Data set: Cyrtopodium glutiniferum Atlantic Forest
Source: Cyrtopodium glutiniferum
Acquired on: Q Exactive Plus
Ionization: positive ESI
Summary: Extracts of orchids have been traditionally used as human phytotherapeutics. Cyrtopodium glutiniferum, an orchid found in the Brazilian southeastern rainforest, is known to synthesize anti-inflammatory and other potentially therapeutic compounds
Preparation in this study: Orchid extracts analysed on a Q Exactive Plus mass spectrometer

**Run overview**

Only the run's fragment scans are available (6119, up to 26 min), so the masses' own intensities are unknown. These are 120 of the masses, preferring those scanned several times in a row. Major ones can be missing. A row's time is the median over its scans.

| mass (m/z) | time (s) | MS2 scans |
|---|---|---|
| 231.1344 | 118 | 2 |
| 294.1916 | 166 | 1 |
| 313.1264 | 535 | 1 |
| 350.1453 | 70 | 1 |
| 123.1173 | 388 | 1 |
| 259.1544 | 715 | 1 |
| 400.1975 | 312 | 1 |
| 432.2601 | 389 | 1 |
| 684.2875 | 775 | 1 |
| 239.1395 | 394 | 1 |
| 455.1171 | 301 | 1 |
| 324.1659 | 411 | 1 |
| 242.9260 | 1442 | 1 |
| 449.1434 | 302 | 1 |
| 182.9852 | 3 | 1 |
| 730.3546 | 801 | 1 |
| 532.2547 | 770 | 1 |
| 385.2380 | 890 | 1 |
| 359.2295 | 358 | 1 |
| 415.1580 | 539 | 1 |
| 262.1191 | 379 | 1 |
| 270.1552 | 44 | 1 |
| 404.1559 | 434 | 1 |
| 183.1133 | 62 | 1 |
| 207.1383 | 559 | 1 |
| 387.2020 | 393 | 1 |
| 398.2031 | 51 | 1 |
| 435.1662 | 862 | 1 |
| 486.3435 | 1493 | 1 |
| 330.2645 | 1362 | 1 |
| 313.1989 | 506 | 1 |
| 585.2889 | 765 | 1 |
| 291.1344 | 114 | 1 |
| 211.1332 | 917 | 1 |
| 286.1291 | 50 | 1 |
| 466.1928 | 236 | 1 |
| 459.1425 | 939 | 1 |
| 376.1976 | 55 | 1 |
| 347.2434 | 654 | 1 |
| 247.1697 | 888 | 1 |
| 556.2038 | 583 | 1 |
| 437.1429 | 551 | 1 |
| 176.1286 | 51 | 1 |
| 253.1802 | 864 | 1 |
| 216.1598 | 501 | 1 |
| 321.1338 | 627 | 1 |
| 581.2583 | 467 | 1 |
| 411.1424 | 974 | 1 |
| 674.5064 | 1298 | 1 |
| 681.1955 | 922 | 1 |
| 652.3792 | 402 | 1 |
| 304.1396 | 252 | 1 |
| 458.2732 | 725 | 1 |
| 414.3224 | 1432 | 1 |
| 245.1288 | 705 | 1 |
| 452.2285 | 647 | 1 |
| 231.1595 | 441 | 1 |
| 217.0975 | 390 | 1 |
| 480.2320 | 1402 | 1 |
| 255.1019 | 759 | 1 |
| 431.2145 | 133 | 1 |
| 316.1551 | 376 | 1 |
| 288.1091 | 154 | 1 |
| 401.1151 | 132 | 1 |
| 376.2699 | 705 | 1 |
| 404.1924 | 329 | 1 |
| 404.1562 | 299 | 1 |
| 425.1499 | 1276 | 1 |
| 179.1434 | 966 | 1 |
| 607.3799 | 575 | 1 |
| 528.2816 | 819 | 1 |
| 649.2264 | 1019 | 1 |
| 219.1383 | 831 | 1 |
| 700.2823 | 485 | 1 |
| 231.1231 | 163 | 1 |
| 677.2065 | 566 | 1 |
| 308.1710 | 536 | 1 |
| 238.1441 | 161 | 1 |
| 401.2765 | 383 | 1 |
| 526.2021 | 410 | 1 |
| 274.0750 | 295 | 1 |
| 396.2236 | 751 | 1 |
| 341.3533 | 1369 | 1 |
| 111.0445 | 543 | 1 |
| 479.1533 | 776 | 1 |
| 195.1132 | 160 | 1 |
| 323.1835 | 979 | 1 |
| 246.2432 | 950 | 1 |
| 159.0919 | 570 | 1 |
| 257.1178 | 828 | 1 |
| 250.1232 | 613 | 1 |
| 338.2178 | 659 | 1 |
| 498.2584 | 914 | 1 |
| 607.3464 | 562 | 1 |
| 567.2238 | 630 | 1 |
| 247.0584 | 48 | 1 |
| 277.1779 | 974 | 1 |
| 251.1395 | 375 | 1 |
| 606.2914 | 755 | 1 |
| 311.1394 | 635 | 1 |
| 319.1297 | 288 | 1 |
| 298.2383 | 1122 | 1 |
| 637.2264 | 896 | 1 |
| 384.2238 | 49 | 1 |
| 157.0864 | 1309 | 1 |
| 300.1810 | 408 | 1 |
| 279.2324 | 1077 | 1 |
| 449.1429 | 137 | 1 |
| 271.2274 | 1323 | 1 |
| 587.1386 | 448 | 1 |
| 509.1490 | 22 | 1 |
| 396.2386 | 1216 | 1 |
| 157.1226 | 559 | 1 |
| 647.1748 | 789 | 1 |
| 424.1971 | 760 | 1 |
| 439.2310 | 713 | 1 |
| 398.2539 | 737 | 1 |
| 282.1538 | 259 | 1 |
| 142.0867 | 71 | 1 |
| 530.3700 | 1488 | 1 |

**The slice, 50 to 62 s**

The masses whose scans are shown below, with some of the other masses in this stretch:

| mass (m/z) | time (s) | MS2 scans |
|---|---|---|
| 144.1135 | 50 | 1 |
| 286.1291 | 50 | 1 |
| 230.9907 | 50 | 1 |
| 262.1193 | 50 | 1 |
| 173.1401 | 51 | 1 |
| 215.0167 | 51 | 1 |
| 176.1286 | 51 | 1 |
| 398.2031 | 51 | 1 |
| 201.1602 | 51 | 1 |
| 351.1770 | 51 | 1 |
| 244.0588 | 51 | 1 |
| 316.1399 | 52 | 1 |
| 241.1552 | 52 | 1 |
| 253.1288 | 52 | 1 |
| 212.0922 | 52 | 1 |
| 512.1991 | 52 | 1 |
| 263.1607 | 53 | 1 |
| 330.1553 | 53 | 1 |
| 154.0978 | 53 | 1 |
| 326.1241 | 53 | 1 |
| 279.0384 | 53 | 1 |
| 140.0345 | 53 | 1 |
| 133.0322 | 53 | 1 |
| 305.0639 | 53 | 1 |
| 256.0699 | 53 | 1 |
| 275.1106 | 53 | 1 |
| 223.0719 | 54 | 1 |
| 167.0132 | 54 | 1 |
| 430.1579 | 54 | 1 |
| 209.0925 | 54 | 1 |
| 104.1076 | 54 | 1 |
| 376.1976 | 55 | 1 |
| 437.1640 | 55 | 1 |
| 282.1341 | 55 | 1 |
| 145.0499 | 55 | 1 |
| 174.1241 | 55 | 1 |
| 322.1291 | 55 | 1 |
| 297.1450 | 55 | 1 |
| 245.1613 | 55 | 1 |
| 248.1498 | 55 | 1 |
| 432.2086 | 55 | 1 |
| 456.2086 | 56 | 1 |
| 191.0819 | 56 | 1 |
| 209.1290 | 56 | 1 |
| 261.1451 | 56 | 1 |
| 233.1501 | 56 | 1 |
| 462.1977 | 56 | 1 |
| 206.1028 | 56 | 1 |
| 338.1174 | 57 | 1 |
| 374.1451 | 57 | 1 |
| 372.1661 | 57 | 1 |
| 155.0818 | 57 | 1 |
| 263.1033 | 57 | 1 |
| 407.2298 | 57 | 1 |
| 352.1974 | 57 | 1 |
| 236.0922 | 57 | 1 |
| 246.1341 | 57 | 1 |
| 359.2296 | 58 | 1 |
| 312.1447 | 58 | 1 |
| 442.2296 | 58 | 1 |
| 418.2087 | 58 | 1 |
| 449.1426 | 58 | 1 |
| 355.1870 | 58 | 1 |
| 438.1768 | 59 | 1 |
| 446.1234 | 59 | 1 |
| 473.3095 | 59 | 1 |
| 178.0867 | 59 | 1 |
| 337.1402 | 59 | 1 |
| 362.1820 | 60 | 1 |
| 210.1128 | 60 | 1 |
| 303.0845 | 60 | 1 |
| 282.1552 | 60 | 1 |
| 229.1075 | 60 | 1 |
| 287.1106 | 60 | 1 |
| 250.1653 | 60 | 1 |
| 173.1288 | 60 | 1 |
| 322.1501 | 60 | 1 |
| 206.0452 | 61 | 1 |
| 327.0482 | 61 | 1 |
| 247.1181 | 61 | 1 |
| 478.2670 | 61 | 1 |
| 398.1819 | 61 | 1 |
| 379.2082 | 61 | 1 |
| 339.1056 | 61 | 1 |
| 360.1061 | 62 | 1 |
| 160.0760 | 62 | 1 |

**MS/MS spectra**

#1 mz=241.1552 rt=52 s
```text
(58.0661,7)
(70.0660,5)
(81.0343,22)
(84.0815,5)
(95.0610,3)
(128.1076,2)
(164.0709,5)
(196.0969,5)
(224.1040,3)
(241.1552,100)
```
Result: Best ion formula, uncertain: C12H21N2O3+. Confidence 0.78.
Peak formulas, by exact mass: m/z 58.0661 C3H8N+ loss of C9H13NO3 | m/z 70.0660 C4H8N+ loss of C8H13NO3 | m/z 81.0343 C5H5O+ loss of C7H16N2O2 | m/z 84.0815 C5H10N+ loss of C7H11NO3 | m/z 95.0610 C5H7N2+ loss of C7H14O3 | m/z 128.1076 C7H14NO+ loss of C5H7NO2 | m/z 164.0709 C9H10NO2+ | m/z 241.1552 C12H21N2O3+ (precursor)

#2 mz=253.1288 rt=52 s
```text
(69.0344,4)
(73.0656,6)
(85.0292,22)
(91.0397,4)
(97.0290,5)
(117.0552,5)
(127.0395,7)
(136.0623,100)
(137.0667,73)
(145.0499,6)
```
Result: The ion is C10H21O7+. This scan alone may not settle the call.

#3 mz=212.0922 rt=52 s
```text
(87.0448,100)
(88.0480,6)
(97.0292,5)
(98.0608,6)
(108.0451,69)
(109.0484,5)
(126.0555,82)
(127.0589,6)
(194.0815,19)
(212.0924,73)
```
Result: The ion is C10H14NO4+. Confidence 0.99.
Peak formulas, by exact mass: m/z 87.0448 C4H7O2+ loss of C6H7NO2 | m/z 97.0292 C5H5O2+ loss of C5H9NO2 | m/z 98.0608 C5H8NO+ loss of C5H6O3 | m/z 108.0451 C6H6NO+ loss of C4H8O3 | m/z 126.0555 C6H8NO2+ loss of C4H6O2 | m/z 194.0815 C10H12NO3+ loss of H2O | m/z 212.0924 C10H14NO4+ (precursor)

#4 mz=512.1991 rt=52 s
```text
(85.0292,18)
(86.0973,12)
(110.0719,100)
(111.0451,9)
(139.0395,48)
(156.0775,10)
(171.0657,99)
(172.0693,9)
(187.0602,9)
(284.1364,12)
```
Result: The ion is C20H34NO14+. Confidence 1.00.
Peak formulas, by exact mass: m/z 85.0292 C4H5O2+ | m/z 111.0451 C6H7O2+ | m/z 139.0395 C7H7O3+ | m/z 171.0657 C8H11O4+ | m/z 187.0602 C8H11O5+ | m/z 284.1364 C10H22NO8+

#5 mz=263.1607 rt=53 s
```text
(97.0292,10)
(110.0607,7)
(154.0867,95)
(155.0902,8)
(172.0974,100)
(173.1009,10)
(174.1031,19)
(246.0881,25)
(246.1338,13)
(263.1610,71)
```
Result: C11H23N2O5+; most likely C11H22N2O5 as [M+H]+. No structure assigned. Confidence 0.83.
Peak formulas, by exact mass: m/z 97.0292 C5H5O2+ | m/z 110.0607 C6H8NO+ | m/z 154.0867 C8H12NO2+ | m/z 172.0974 C8H14NO3+ loss of C3H9NO2 | m/z 263.1610 C11H23N2O5+ (precursor)

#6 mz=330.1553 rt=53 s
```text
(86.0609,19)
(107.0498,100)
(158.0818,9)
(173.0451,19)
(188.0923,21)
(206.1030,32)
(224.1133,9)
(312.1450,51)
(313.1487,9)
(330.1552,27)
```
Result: The ion is C15H24NO7+. Confidence 0.99.
Peak formulas, by exact mass: m/z 86.0609 C4H8NO+ | m/z 107.0498 C7H7O+ | m/z 158.0818 C7H12NO3+ loss of C8H12O4 | m/z 173.0451 C7H9O5+ loss of C8H15NO2 | m/z 188.0923 C8H14NO4+ loss of C7H10O3 | m/z 206.1030 C8H16NO5+ loss of C7H8O2 | m/z 224.1133 C8H18NO6+ loss of C7H6O | m/z 312.1450 C15H22NO6+ loss of H2O | m/z 330.1552 C15H24NO7+ (precursor)

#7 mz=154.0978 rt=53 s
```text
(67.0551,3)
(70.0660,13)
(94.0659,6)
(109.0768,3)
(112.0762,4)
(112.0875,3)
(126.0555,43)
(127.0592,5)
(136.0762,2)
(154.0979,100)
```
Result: The ion is C7H12N3O+.

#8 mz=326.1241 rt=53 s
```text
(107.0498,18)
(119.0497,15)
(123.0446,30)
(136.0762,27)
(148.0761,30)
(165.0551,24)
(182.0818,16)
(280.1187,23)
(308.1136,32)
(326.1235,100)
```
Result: The ion is C15H20NO7+. Confidence 1.00.
Peak formulas, by exact mass: m/z 107.0498 C7H7O+ | m/z 119.0497 C8H7O+ | m/z 123.0446 C7H7O2+ | m/z 136.0762 C8H10NO+ loss of C7H10O6 | m/z 148.0761 C9H10NO+ loss of C6H10O6 | m/z 165.0551 C9H9O3+ loss of C6H11NO4 | m/z 182.0818 C9H12NO3+ loss of C6H8O4 | m/z 280.1187 C14H18NO5+ loss of CH2O2 | m/z 326.1235 C15H20NO7+ (precursor)

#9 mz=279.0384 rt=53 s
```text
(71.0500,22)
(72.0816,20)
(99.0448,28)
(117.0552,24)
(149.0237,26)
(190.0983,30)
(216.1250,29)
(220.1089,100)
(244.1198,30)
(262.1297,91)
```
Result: Fragments with one fitting formula: 149.0237 C8H5O3+, 117.0552 C5H9O3+, 99.0448 C5H7O2+, 72.0816 C4H10N+, 71.0500 C4H7O+. Possible markers: 149.0237 (phthalate).

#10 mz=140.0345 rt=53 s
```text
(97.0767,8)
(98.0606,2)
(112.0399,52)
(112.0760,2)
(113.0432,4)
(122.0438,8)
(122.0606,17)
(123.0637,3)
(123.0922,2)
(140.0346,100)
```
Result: C6H6NO3+; most likely C6H5NO3 as [M+H]+. No structure assigned. Confidence 0.96.
Peak formulas, by exact mass: m/z 112.0399 C5H6NO2+ loss of CO | m/z 140.0346 C6H6NO3+ (precursor)

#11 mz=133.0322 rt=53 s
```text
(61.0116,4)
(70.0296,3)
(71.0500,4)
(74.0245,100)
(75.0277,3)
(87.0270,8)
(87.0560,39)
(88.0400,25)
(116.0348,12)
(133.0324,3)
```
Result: Best ion formula, uncertain: C5H9O2S+. This ion alone may not settle the call. Some main peaks are unassigned, so the spectrum may be mixed.

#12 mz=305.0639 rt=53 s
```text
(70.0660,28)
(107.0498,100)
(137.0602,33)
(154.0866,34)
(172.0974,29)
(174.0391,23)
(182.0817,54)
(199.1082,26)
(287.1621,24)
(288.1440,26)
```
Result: Fragments with one fitting formula: 172.0974 C8H14NO3+, 107.0498 C7H7O+, 70.0660 C4H8N+. Possible markers: 70.0660 (proline immonium).

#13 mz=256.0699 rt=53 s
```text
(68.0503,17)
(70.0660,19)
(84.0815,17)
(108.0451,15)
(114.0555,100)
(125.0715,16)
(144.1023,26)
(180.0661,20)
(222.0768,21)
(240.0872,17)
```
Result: Fragments with one fitting formula: 125.0715 C6H9N2O+, 114.0555 C5H8NO2+, 108.0451 C6H6NO+, 70.0660 C4H8N+, 68.0503 C4H6N+. Possible markers: 70.0660 (proline immonium).

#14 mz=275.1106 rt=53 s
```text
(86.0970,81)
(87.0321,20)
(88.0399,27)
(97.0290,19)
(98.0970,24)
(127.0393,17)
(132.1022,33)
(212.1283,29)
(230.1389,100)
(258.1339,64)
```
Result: Fragments with one fitting formula: 132.1022 C6H14NO2+, 98.0970 C6H12N+, 97.0290 C5H5O2+, 88.0399 C3H6NO2+, 86.0970 C5H12N+. Possible markers: 86.0970 (leucine or isoleucine immonium).

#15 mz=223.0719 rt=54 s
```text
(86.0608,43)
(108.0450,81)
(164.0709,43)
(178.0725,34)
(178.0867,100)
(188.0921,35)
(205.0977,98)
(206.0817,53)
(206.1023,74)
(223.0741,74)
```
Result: Best ion formula, uncertain: C10H11N2O4+. This scan alone may not settle the call. Confidence 0.75.
Peak formulas, by exact mass: m/z 86.0608 C4H8NO+ loss of C6H3NO3 | m/z 108.0450 C6H6NO+ loss of C4H5NO3 | m/z 164.0709 C9H10NO2+ loss of CHNO2 | m/z 223.0741 C10H11N2O4+ (precursor)

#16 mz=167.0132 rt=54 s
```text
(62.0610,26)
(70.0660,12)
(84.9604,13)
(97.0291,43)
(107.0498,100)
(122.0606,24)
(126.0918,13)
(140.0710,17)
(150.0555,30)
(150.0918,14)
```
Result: Unassigned.

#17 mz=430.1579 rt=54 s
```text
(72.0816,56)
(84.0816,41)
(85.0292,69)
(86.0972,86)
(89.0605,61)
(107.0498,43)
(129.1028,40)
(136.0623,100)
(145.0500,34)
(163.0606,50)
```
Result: Best ion formula, uncertain: C16H24N5O9+. Confidence 0.65.
Peak formulas, by exact mass: m/z 72.0816 C4H10N+ | m/z 84.0816 C5H10N+ | m/z 85.0292 C4H5O2+ | m/z 86.0972 C5H12N+ | m/z 89.0605 C4H9O2+ | m/z 107.0498 C7H7O+ | m/z 129.1028 C6H13N2O+ | m/z 136.0623 C5H6N5+ | m/z 145.0500 C6H9O4+ | m/z 163.0606 C6H11O5+
Candidates for C16H23N5O9 [M+H]+, with the chance of each: Nc1ncnc2c1ncn2C1OC(CO)C(OC2OC(CO)C(O)C(O)C2O)C1O 0.08 | Nc1ncnc2c1ncn2C1OC(COC2OC(CO)C(O)C(O)C2O)C(O)C1O (in silico) 0.03 | other 0.89

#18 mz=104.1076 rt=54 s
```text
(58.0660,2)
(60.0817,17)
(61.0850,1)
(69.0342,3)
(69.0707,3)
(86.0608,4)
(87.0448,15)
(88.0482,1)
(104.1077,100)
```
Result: Choline, C[N+](C)(C)CCO; C5H14NO, [M]+. No standard was run. Confidence 0.91. Likely class: Organonitrogen compounds. This scan alone may not settle the call.
Peak formulas, by exact mass: m/z 58.0660 C3H8N+ dimethyliminium | m/z 60.0817 C3H10N+ protonated trimethylamine | m/z 69.0707 C5H9+ loss of H2O + NH3 | m/z 104.1077 C5H14NO+ (precursor)
Candidates for C5H14NO [M]+, with the chance of each: Choline, C[N+](C)(C)CCO 0.91 | other 0.09

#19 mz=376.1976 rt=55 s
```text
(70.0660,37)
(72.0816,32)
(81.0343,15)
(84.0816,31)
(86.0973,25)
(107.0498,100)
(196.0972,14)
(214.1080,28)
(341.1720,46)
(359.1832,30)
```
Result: Fragments with one fitting formula: 107.0498 C7H7O+, 86.0973 C5H12N+, 84.0816 C5H10N+, 81.0343 C5H5O+, 72.0816 C4H10N+, 70.0660 C4H8N+. Possible markers: 86.0973 (leucine or isoleucine immonium), 84.0816 (lysine or pipecolate immonium), 70.0660 (proline immonium).

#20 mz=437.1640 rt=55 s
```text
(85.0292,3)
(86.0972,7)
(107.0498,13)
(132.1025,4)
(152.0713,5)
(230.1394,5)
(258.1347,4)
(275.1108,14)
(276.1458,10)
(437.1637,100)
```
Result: Mass differences fit C6H10O5 to 275.1108. Fragments with one fitting formula: 152.0713 C8H10NO2+, 132.1025 C6H14NO2+, 107.0498 C7H7O+, 86.0972 C5H12N+, 85.0292 C4H5O2+. Possible markers: 86.0972 (leucine or isoleucine immonium).

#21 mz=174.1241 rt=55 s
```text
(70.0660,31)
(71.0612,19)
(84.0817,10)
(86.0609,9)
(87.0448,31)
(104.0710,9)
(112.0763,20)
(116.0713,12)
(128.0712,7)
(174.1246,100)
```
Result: C7H16N3O2+; most likely C7H15N3O2 as [M+H]+. No structure assigned. Confidence 0.84. Likely class: Carboxylic acids and derivatives.
Peak formulas, by exact mass: m/z 70.0660 C4H8N+ loss of C3H8N2O2 | m/z 71.0612 C3H7N2+ loss of C4H9NO2 | m/z 84.0817 C5H10N+ loss of C2H6N2O2 | m/z 86.0609 C4H8NO+ loss of C3H8N2O | m/z 87.0448 C4H7O2+ loss of C3H9N3 | m/z 104.0710 C4H10NO2+ loss of C3H6N2 | m/z 112.0763 C6H10NO+ loss of CH6N2O | m/z 116.0713 C5H10NO2+ loss of C2H6N2 | m/z 128.0712 C6H10NO2+ loss of CH6N2 | m/z 174.1246 C7H16N3O2+ (precursor)

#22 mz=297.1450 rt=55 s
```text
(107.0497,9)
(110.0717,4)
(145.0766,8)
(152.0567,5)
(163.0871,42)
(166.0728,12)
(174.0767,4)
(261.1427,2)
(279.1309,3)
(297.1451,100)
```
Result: Best ion formula, uncertain: C14H21N2O5+. This ion alone may not settle the call. Confidence 0.75.
Peak formulas, by exact mass: m/z 107.0497 C7H7O+ loss of C7H14N2O4 | m/z 145.0766 C9H9N2+ loss of C5H12O5 | m/z 152.0567 C4H10NO5+ loss of C10H11N | m/z 163.0871 C9H11N2O+ loss of C5H10O4 | m/z 166.0728 C5H12NO5+ loss of C9H9N | m/z 174.0767 C7H12NO4+ loss of C7H9NO | m/z 297.1451 C14H21N2O5+ (precursor)

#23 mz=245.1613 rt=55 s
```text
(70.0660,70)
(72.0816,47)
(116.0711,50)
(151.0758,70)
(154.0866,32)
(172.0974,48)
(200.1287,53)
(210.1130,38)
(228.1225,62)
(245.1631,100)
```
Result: C10H21N4O3+; most likely C10H20N4O3 as [M+H]+. No structure assigned. This scan alone may not settle the call. Confidence 0.87.
Peak formulas, by exact mass: m/z 70.0660 C4H8N+ loss of C6H13N3O3 | m/z 72.0816 C4H10N+ loss of C6H11N3O3 | m/z 116.0711 C5H10NO2+ loss of C5H11N3O | m/z 154.0866 C8H12NO2+ loss of C2H9N3O | m/z 172.0974 C8H14NO3+ loss of C2H7N3 | m/z 245.1631 C10H21N4O3+ (precursor)

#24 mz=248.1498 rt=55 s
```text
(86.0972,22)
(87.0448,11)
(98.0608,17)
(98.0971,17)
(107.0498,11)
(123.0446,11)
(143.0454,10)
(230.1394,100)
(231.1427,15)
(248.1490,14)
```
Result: Best ion formula, uncertain: C11H22NO5+. The call may need more than this one scan. Confidence 0.76.
Peak formulas, by exact mass: m/z 86.0972 C5H12N+ loss of C6H10O5 | m/z 87.0448 C4H7O2+ loss of C7H15NO3 | m/z 98.0608 C5H8NO+ loss of C6H14O4 | m/z 98.0971 C6H12N+ loss of C5H10O5 | m/z 107.0498 C7H7O+ | m/z 123.0446 C7H7O2+ | m/z 230.1394 C11H20NO4+ loss of H2O | m/z 248.1490 C11H22NO5+ (precursor)

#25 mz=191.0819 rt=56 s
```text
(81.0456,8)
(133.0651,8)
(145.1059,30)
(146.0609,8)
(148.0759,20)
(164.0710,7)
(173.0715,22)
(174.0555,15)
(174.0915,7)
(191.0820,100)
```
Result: Best ion formula, uncertain: C10H11N2O2+. Confidence 0.87.
Peak formulas, by exact mass: m/z 81.0456 C4H5N2+ loss of C6H6O2 | m/z 133.0651 C9H9O+ loss of CH2N2O | m/z 146.0609 C9H8NO+ loss of CH3NO | m/z 148.0759 C9H10NO+ loss of HNCO | m/z 164.0710 C9H10NO2+ loss of HCN | m/z 173.0715 C10H9N2O+ loss of H2O | m/z 174.0555 C10H8NO2+ loss of NH3 | m/z 191.0820 C10H11N2O2+ (precursor)

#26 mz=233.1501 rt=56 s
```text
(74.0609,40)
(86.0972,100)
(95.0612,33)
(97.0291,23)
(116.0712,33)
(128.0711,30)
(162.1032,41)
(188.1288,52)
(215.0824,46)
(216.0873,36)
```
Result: C10H21N2O4+; most likely C10H20N2O4 as [M+H]+. No structure assigned. Confidence 0.84.
Peak formulas, by exact mass: m/z 74.0609 C3H8NO+ loss of C7H13NO3 | m/z 86.0972 C5H12N+ loss of C5H9NO4 | m/z 95.0612 C5H7N2+ | m/z 97.0291 C5H5O2+ | m/z 116.0712 C5H10NO2+ loss of C5H11NO2 | m/z 128.0711 C6H10NO2+ loss of C4H11NO2 | m/z 188.1288 C9H18NO3+ loss of CH3NO

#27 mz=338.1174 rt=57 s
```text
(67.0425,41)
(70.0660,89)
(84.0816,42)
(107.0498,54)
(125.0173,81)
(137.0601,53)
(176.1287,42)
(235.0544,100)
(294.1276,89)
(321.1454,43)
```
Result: Mass differences fit CO2 to 294.1276. Fragments with one fitting formula: 107.0498 C7H7O+, 84.0816 C5H10N+, 70.0660 C4H8N+. Possible markers: 84.0816 (lysine or pipecolate immonium), 70.0660 (proline immonium).

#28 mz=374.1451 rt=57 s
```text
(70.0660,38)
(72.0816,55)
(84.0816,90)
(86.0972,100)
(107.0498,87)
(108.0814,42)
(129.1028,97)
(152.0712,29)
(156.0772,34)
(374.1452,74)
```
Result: C16H24NO9+; most likely C16H23NO9 as [M+H]+. No structure assigned. This scan alone may not settle the call. Confidence 0.92.
Peak formulas, by exact mass: m/z 70.0660 C4H8N+ | m/z 72.0816 C4H10N+ | m/z 84.0816 C5H10N+ | m/z 86.0972 C5H12N+ | m/z 107.0498 C7H7O+ | m/z 108.0814 C7H10N+ | m/z 152.0712 C8H10NO2+ | m/z 374.1452 C16H24NO9+ (precursor)

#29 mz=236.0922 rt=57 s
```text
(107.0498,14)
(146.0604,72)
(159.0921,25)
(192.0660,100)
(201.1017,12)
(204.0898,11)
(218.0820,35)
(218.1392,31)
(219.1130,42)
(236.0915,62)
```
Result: Mass differences fit H2O to 218.0820, C5H7NO3 to 107.0498. Fragments with one fitting formula: 159.0921 C10H11N2+, 146.0604 C9H8NO+, 107.0498 C7H7O+. Possible markers: 159.0921 (tryptophan immonium).

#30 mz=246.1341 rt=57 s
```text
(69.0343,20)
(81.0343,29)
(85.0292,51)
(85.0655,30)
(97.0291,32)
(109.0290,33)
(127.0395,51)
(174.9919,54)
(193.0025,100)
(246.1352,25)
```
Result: Comes out with scan 5, and the two masses fit one molecule, C11H22N2O5, as [M+H]+ there and [M+H-NH3]+ here. The ion is then C11H20NO5+.
Peak formulas, by exact mass: m/z 69.0343 C4H5O+ loss of C7H15NO4 | m/z 81.0343 C5H5O+ loss of C6H15NO4 | m/z 85.0292 C4H5O2+ loss of C7H15NO3 | m/z 85.0655 C5H9O+ loss of C6H11NO4 | m/z 97.0291 C5H5O2+ loss of C6H15NO3 | m/z 109.0290 C6H5O2+ | m/z 127.0395 C6H7O3+ loss of C5H13NO2 | m/z 246.1352 C11H20NO5+ (precursor)

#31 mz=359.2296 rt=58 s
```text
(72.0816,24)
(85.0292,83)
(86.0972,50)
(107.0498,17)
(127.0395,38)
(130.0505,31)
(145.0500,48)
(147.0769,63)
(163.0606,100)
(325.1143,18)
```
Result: Fragments with one fitting formula: 147.0769 C5H11N2O3+, 130.0505 C5H8NO3+, 127.0395 C6H7O3+, 107.0498 C7H7O+, 86.0972 C5H12N+, 85.0292 C4H5O2+, 72.0816 C4H10N+. Possible markers: 86.0972 (leucine or isoleucine immonium).

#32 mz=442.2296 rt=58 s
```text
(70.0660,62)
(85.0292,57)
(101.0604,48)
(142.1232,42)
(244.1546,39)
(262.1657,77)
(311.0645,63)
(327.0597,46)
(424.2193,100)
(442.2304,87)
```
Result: C18H36NO11+; most likely C18H35NO11 as [M+H]+. No structure assigned. Confidence 0.84.
Peak formulas, by exact mass: m/z 70.0660 C4H8N+ | m/z 85.0292 C4H5O2+ | m/z 101.0604 C5H9O2+ | m/z 142.1232 C8H16NO+ | m/z 262.1657 C12H24NO5+ loss of C6H12O6 | m/z 424.2193 C18H34NO10+ loss of H2O | m/z 442.2304 C18H36NO11+ (precursor)

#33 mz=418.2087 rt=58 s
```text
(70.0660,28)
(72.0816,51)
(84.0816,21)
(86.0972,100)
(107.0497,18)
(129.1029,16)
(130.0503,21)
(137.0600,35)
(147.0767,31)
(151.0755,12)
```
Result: Fragments with one fitting formula: 147.0767 C5H11N2O3+, 130.0503 C5H8NO3+, 129.1029 C6H13N2O+, 107.0497 C7H7O+, 86.0972 C5H12N+, 84.0816 C5H10N+, 72.0816 C4H10N+, 70.0660 C4H8N+. Possible markers: 86.0972 (leucine or isoleucine immonium), 84.0816 (lysine or pipecolate immonium), 70.0660 (proline immonium).

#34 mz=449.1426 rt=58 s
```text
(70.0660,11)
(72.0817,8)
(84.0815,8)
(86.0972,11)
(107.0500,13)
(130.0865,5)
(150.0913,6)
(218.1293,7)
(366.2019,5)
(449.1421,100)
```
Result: Fragments with one fitting formula: 130.0865 C6H12NO2+, 107.0500 C7H7O+, 86.0972 C5H12N+, 84.0815 C5H10N+, 72.0817 C4H10N+, 70.0660 C4H8N+. Possible markers: 86.0972 (leucine or isoleucine immonium), 84.0815 (lysine or pipecolate immonium), 70.0660 (proline immonium).

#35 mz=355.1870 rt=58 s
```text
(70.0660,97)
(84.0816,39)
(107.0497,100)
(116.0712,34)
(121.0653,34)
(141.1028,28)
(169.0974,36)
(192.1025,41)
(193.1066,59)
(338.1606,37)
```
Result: Mass differences fit NH3 to 338.1606. Fragments with one fitting formula: 141.1028 C7H13N2O+, 121.0653 C8H9O+, 116.0712 C5H10NO2+, 107.0497 C7H7O+, 84.0816 C5H10N+, 70.0660 C4H8N+. Possible markers: 84.0816 (lysine or pipecolate immonium), 70.0660 (proline immonium).

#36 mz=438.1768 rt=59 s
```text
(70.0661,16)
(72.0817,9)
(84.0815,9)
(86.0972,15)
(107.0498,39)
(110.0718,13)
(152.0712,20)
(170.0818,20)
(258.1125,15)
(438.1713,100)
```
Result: Fragments with one fitting formula: 170.0818 C8H12NO3+, 152.0712 C8H10NO2+, 110.0718 C5H8N3+, 107.0498 C7H7O+, 86.0972 C5H12N+, 84.0815 C5H10N+, 72.0817 C4H10N+. Possible markers: 110.0718 (histidine immonium), 86.0972 (leucine or isoleucine immonium), 84.0815 (lysine or pipecolate immonium).

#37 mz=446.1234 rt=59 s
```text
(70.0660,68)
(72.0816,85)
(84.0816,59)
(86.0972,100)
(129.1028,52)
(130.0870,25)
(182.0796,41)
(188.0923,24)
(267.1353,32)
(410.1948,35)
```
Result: Candidate ion formulas, none certain: C17H24N3O9S+, score 0.86; C20H21ClN5O5+, score 0.09. The first would be C17H23N3O9S as [M+H]+. Under C17H24N3O9S+: fragment formulas: 267.1353 C13H19N2O4+, 188.0923 C8H14NO4+, 130.0870 C6H12NO2+, 129.1028 C6H13N2O+, 86.0972 C5H12N+, 84.0816 C5H10N+, 72.0816 C4H10N+, 70.0660 C4H8N+.

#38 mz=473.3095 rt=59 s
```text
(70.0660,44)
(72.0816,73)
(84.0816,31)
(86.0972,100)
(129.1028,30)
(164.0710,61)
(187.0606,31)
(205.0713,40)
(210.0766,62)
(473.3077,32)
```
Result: Best ion formula, uncertain: C21H41N6O6+. The call may need more than this one scan. Confidence 0.59.
Peak formulas, by exact mass: m/z 70.0660 C4H8N+ | m/z 72.0816 C4H10N+ | m/z 84.0816 C5H10N+ | m/z 86.0972 C5H12N+ | m/z 129.1028 C6H13N2O+ | m/z 164.0710 C9H10NO2+ | m/z 187.0606 C8H11O5+ | m/z 205.0713 C8H13O6+ | m/z 210.0766 C10H12NO4+ | m/z 473.3077 C21H41N6O6+ (precursor)

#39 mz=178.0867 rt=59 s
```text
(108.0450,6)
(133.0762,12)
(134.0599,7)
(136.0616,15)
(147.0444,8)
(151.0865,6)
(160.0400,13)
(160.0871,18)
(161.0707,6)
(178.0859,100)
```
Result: C10H12NO2+; most likely C10H11NO2 as [M+H]+. No structure assigned.

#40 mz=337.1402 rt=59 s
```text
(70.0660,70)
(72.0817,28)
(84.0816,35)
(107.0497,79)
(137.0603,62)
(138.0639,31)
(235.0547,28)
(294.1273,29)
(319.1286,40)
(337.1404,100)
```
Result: Best ion formula, uncertain: C16H21N2O6+. This scan alone may not settle the call. Confidence 0.80.
Peak formulas, by exact mass: m/z 70.0660 C4H8N+ | m/z 72.0817 C4H10N+ | m/z 84.0816 C5H10N+ | m/z 107.0497 C7H7O+ | m/z 137.0603 C8H9O2+ | m/z 337.1404 C16H21N2O6+ (precursor)

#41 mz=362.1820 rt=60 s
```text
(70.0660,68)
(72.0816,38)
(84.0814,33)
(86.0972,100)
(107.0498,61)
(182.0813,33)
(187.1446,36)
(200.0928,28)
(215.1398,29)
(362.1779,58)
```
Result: Candidate ion formulas, none certain: C16H28NO8+, score 0.60. Under C16H28NO8+: peaks explained: 200.0928 C9H14NO4+, 182.0813 C9H12NO3+, 107.0498 C7H7O+.

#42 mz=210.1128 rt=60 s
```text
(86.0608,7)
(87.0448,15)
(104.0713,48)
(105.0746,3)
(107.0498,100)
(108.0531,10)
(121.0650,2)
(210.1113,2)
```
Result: C11H16NO3+; most likely C11H15NO3 as [M+H]+. No structure assigned. Confidence 0.90.
Peak formulas, by exact mass: m/z 86.0608 C4H8NO+ loss of C7H8O2 | m/z 87.0448 C4H7O2+ loss of C7H9NO | m/z 104.0713 C4H10NO2+ loss of C7H6O | m/z 107.0498 C7H7O+ loss of C4H9NO2 | m/z 210.1113 C11H16NO3+ (precursor)

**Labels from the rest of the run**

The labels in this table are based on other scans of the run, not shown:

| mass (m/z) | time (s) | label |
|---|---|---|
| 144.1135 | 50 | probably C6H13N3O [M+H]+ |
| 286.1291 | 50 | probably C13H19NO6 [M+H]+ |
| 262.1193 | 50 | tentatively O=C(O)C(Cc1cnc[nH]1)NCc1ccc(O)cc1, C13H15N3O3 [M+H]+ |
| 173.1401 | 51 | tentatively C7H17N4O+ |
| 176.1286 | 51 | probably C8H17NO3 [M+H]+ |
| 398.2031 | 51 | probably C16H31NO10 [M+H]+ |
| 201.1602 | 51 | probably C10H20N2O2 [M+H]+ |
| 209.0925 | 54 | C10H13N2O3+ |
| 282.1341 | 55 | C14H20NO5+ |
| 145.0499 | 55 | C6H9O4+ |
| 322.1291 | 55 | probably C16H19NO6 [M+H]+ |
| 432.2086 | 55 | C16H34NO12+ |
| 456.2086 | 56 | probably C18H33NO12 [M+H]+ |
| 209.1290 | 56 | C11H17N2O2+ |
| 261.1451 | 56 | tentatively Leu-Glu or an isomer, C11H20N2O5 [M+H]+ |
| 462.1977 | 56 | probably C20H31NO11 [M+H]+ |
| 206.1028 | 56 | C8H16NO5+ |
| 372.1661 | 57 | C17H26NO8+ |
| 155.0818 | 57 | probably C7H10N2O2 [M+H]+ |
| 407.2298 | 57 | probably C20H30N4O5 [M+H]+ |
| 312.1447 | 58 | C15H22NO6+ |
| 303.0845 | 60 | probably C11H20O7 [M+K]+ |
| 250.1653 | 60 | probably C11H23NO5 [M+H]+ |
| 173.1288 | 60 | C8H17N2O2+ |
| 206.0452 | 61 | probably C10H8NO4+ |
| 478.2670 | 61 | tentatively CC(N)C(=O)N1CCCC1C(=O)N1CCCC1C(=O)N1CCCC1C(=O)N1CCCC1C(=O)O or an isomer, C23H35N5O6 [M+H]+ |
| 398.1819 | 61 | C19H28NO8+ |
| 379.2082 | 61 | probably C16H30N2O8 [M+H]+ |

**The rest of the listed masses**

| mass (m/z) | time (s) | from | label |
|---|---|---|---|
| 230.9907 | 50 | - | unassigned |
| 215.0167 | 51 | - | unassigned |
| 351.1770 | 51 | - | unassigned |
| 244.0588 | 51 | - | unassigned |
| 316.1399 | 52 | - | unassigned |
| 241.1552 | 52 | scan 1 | tentatively C12H21N2O3+ |
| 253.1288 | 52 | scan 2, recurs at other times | probably C10H21O7+ (perhaps background, or a peak's tail) |
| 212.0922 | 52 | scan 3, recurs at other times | C10H14NO4+ (perhaps background, or a peak's tail) |
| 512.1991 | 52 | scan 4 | C20H34NO14+ |
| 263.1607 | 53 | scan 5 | probably C11H22N2O5 [M+H]+ |
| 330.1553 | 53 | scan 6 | C15H24NO7+ |
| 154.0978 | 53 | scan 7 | probably C7H12N3O+ |
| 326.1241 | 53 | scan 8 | C15H20NO7+ |
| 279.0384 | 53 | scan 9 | unassigned |
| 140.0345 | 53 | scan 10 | probably C6H5NO3 [M+H]+ |
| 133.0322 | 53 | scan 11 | tentatively C5H9O2S+ (the spectrum may be mixed) |
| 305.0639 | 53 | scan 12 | unassigned |
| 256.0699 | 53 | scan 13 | unassigned |
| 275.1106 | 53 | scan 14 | unassigned |
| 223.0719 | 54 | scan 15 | tentatively C10H11N2O4+ |
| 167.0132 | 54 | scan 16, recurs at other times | unassigned (perhaps background, or a peak's tail) |
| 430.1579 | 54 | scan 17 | tentatively C16H24N5O9+ |
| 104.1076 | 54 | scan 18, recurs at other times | likely Choline, C5H14NO [M]+ (perhaps background, or a peak's tail) |
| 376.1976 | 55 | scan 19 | unassigned |
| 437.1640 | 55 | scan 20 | unassigned |
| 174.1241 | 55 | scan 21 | probably C7H15N3O2 [M+H]+ |
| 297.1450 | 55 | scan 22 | tentatively C14H21N2O5+ |
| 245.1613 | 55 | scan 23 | probably C10H20N4O3 [M+H]+ |
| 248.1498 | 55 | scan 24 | tentatively C11H22NO5+ |
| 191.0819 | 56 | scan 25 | tentatively C10H11N2O2+ |
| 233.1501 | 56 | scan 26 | probably C10H20N2O4 [M+H]+ |
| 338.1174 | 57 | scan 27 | unassigned |
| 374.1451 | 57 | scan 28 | probably C16H23NO9 [M+H]+ |
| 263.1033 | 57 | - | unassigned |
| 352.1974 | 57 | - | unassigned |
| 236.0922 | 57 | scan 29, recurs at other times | unassigned (perhaps background, or a peak's tail) |
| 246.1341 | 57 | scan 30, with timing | probably [M+H-NH3]+ of the molecule that gives 263.1607 (C11H22N2O5) |
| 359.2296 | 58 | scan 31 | unassigned |
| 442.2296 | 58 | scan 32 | probably C18H35NO11 [M+H]+ |
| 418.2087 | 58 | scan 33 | unassigned |
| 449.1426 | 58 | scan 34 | unassigned |
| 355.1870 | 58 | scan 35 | unassigned |
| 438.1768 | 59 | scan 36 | unassigned |
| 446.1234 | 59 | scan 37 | unassigned |
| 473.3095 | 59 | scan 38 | tentatively C21H41N6O6+ |
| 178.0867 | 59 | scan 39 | probably C10H11NO2 [M+H]+ |
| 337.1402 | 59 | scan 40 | tentatively C16H21N2O6+ |
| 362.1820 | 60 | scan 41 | unassigned |
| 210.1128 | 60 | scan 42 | probably C11H15NO3 [M+H]+ |
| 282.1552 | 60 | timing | probably [M+NH4]+ of the molecule that gives 303.0845 (C11H20O7) |
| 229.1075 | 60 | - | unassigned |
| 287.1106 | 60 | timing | probably [M+Na]+ of the molecule that gives 303.0845 (C11H20O7) |
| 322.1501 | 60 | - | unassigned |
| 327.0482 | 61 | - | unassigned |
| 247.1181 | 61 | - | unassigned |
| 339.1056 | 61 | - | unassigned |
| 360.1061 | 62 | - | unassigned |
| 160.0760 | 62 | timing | probably [M+H-H2O]+ of the molecule that gives 178.0867 (C10H11NO2) |

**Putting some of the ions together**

- At 53 s, 2 masses probably come from one molecule, C11H22N2O5: 263.1607 [M+H]+ and 246.1341 [M+H-NH3]+.
- At 59 s, 2 masses probably come from one molecule, C10H11NO2: 178.0867 [M+H]+ and 160.0760 [M+H-H2O]+.
- At 60 s, 3 masses probably come from one molecule, C11H20O7: 303.0845 [M+K]+, 287.1106 [M+Na]+ and 282.1552 [M+NH4]+.